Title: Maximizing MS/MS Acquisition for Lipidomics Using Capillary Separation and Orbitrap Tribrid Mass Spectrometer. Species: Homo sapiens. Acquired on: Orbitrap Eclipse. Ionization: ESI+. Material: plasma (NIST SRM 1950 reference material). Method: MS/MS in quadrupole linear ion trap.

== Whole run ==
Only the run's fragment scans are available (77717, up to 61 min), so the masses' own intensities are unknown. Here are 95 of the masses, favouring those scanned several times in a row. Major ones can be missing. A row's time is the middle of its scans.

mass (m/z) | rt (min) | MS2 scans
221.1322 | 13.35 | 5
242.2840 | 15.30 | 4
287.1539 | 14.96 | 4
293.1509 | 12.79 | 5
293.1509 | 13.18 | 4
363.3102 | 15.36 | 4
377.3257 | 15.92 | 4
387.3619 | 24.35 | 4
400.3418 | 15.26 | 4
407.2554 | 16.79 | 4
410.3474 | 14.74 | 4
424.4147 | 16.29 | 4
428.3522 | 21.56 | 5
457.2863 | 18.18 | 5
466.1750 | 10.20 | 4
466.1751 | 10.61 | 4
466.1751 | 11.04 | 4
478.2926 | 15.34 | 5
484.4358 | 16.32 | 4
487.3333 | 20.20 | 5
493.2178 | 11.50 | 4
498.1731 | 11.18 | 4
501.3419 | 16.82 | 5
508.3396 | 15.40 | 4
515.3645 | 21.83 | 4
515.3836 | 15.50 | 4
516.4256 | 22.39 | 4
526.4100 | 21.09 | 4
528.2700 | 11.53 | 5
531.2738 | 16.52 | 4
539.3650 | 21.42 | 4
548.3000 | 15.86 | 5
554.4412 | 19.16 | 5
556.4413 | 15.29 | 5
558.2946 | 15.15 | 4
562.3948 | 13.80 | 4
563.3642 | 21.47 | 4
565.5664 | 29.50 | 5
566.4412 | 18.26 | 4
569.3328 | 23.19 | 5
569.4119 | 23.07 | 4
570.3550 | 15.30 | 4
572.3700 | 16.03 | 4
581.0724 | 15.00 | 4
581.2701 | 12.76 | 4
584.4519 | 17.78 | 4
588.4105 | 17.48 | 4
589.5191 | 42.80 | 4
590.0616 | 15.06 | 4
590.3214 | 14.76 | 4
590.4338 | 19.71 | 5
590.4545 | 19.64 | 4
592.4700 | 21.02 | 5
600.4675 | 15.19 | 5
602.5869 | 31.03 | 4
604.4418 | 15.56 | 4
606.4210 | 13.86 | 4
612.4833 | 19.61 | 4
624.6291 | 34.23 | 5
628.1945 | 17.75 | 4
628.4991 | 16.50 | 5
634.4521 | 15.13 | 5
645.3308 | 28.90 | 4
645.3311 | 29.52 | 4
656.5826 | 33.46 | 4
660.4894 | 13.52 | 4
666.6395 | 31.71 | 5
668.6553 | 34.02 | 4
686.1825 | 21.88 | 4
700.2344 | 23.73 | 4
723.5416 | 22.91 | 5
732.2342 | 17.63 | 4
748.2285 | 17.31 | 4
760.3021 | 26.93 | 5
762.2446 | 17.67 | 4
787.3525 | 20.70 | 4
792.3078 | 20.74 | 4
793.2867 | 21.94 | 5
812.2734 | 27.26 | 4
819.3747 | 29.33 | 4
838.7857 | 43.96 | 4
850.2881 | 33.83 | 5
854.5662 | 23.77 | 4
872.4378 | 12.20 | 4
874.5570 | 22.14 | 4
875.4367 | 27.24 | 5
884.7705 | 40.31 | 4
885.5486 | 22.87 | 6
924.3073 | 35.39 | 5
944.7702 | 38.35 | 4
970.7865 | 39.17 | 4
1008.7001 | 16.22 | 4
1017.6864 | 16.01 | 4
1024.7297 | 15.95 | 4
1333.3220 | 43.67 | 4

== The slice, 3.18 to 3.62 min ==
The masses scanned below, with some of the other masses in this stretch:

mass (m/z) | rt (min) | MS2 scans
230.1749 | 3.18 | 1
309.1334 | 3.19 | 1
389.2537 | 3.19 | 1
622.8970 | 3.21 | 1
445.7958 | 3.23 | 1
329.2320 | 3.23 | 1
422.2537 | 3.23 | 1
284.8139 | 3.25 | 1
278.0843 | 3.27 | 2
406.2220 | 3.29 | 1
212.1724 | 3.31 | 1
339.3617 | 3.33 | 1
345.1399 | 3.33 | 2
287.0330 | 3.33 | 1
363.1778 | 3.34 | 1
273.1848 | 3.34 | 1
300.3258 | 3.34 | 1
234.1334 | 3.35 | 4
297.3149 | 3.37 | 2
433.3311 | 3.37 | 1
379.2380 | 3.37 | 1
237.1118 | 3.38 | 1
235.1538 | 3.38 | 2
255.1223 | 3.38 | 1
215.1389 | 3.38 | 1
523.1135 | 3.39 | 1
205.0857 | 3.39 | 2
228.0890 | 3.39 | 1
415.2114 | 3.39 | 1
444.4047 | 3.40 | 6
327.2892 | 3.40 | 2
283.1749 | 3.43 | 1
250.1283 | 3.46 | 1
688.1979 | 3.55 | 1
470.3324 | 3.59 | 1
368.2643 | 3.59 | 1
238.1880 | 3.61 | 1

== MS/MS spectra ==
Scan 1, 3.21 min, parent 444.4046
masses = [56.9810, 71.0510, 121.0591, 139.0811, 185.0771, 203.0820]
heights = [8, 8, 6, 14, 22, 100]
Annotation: Ion formula C26H54NO4+; adduct and structure open. This scan alone may not settle the call. Much of the strong signal is not assigned to this ion.

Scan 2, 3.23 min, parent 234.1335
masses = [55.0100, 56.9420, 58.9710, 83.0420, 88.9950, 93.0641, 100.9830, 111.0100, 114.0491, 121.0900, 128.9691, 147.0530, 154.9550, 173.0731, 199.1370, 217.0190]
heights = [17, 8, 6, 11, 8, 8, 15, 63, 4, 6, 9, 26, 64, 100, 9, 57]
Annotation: Tentative composition C10H20NO5+. This scan alone may not settle the call. Much of the strong signal is not assigned to this ion.

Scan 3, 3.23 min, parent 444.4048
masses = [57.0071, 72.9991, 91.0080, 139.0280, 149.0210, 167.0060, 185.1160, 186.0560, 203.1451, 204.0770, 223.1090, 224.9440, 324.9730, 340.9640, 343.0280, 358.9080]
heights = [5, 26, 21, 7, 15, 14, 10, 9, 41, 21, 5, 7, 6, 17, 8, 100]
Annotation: Tentative composition C26H54NO4+. Much of the strong signal is not assigned to this ion.

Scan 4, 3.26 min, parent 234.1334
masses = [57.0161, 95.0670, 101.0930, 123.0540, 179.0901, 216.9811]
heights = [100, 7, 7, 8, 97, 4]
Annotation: Tentative composition C10H20NO5+. Much of the strong signal is not assigned to this ion.

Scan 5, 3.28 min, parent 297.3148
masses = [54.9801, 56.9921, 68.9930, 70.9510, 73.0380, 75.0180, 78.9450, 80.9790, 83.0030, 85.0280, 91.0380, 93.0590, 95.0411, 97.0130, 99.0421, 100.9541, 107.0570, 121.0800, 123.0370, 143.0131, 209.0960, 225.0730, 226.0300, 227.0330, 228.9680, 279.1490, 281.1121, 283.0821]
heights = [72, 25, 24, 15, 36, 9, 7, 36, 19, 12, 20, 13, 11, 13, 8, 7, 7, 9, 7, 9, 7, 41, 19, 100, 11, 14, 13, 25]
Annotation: Unknown.

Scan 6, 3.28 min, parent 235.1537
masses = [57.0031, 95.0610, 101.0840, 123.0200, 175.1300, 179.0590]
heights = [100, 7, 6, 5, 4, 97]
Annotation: Ion formula C11H23O5+; adduct and structure open. This scan alone may not settle the call.

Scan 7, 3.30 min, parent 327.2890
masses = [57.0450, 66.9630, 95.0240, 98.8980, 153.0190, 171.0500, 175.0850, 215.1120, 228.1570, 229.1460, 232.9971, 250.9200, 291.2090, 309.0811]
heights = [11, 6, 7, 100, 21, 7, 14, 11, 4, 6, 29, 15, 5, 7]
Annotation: No confident match or formula.

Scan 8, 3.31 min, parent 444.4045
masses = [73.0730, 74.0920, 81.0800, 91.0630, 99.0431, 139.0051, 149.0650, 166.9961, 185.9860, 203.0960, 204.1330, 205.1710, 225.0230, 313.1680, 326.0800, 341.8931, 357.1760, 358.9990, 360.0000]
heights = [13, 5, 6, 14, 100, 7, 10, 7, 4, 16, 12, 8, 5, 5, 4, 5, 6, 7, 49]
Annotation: Tentative composition C26H54NO4+.
Peak formulas, by exact mass:
99.0431 = C5H7O2+

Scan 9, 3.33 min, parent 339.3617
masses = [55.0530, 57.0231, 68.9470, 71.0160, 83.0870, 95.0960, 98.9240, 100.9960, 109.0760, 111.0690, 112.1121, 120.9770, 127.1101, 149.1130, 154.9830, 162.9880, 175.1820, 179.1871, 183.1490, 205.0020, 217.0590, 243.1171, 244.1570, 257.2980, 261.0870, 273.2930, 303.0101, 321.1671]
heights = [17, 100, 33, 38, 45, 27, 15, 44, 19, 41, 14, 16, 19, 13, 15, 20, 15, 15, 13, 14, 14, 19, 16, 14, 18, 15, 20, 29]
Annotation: No annotation.

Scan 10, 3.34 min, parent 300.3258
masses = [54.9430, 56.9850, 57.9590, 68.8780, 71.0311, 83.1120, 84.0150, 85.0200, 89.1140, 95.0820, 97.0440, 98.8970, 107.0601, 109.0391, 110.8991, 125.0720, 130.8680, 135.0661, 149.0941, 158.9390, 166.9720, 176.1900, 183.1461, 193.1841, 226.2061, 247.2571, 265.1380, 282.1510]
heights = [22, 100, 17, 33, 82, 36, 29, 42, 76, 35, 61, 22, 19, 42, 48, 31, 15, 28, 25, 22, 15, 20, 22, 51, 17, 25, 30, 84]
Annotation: No confident match or formula.

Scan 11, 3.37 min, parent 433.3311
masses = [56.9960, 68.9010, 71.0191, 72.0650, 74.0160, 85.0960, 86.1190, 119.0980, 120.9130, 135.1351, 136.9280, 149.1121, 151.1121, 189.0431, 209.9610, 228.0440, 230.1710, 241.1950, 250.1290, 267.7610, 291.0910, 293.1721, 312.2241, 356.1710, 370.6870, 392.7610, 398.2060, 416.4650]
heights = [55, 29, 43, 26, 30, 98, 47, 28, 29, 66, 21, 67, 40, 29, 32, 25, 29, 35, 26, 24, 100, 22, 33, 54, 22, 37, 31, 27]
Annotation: Tentative composition C27H45O4+. Much of the strong signal is not assigned to this ion.

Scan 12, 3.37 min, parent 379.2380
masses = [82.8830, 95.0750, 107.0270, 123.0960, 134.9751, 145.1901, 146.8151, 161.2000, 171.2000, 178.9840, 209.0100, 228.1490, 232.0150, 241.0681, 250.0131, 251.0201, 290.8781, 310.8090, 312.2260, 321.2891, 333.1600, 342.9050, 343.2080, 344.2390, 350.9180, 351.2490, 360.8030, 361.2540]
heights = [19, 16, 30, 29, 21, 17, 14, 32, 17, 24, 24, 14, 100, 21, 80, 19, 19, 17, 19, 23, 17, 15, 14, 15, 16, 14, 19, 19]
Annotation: No annotation.

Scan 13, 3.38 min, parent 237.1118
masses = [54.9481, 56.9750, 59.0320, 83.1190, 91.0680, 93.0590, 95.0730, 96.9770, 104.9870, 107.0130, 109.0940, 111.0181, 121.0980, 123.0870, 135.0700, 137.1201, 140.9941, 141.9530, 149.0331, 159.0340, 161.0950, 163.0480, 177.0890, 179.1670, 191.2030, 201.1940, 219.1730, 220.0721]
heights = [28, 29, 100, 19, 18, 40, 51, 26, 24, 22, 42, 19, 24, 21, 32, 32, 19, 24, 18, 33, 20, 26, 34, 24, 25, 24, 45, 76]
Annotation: Mass differences fit C2H4O2 to 177.0890.

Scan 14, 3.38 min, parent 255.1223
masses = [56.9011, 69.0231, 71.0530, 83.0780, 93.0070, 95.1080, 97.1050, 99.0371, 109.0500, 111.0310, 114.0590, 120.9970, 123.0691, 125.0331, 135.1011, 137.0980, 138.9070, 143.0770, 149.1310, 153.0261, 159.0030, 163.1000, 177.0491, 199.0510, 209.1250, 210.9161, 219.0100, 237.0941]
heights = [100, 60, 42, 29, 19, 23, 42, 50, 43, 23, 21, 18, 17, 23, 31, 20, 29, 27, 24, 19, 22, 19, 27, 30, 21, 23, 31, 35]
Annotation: No annotation.

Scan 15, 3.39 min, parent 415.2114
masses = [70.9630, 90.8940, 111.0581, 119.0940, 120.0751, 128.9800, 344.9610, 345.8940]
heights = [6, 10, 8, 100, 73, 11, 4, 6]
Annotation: Tentative composition C24H31O6+. This scan alone may not settle the call. Much of the strong signal is not assigned to this ion.

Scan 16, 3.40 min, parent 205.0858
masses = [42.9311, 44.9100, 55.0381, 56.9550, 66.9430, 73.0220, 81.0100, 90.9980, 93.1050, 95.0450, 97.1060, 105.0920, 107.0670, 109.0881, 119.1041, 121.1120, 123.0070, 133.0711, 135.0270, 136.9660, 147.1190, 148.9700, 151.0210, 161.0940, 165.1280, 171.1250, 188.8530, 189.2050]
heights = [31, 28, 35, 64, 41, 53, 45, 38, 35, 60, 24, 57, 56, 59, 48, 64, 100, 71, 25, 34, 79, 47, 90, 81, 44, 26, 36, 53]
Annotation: Tentative composition C12H13O3+. Much of the strong signal is not assigned to this ion.

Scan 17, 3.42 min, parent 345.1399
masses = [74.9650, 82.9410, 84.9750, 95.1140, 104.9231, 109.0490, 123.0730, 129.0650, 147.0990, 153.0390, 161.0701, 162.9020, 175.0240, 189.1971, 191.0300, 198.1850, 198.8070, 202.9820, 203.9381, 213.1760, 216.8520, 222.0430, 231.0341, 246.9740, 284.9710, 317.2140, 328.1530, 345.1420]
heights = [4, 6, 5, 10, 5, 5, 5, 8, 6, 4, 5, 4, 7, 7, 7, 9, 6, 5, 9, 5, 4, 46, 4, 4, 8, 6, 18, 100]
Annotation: No annotation.

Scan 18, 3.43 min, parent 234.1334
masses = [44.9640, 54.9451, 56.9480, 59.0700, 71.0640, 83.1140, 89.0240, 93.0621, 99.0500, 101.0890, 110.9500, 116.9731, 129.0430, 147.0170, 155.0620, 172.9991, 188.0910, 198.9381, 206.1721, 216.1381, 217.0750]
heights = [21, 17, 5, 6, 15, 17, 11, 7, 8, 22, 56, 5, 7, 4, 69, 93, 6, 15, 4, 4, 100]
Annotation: Tentative composition C10H20NO5+. This scan alone may not settle the call. Much of the strong signal is not assigned to this ion.

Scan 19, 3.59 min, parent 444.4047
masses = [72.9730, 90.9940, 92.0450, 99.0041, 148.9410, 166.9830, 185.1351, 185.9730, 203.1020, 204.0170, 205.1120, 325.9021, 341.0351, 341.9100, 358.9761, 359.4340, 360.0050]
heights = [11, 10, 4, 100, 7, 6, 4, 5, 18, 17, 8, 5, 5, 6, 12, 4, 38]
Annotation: Tentative composition C26H54NO4+. This scan alone may not settle the call. Much of the strong signal is not assigned to this ion.

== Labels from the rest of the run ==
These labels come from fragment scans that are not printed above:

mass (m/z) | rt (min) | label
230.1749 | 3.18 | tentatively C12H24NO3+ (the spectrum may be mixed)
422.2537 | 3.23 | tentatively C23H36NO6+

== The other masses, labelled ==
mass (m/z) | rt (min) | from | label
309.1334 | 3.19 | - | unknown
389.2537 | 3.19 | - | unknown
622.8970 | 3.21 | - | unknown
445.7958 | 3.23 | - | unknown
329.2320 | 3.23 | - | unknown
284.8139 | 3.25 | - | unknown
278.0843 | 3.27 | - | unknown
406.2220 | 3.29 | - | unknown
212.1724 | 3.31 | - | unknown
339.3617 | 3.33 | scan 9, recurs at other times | unknown (perhaps background, or a peak's tail)
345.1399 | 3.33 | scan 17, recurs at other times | unknown (perhaps background, or a peak's tail)
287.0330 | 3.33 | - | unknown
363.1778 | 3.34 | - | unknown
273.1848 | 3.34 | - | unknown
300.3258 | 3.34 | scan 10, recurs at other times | unknown (perhaps background, or a peak's tail)
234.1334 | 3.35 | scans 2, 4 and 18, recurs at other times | tentatively C10H20NO5+ (the spectrum may be mixed) (perhaps background, or a peak's tail)
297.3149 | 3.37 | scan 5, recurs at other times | unknown (perhaps background, or a peak's tail)
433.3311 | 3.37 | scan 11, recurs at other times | tentatively C27H45O4+ (the spectrum may be mixed) (perhaps background, or a peak's tail)
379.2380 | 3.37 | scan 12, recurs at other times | unknown (perhaps background, or a peak's tail)
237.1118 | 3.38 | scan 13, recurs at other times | unknown (perhaps background, or a peak's tail)
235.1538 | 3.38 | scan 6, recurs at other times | probably C11H23O5+ (perhaps background, or a peak's tail)
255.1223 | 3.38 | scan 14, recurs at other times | unknown (perhaps background, or a peak's tail)
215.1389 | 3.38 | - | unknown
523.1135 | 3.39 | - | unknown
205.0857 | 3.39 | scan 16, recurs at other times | tentatively C12H13O3+ (the spectrum may be mixed) (perhaps background, or a peak's tail)
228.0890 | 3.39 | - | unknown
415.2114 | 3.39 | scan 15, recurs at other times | tentatively C24H31O6+ (the spectrum may be mixed) (perhaps background, or a peak's tail)
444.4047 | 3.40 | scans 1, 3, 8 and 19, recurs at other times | probably C26H54NO4+ (the spectrum may be mixed) (perhaps background, or a peak's tail)
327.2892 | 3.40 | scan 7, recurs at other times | unknown (perhaps background, or a peak's tail)
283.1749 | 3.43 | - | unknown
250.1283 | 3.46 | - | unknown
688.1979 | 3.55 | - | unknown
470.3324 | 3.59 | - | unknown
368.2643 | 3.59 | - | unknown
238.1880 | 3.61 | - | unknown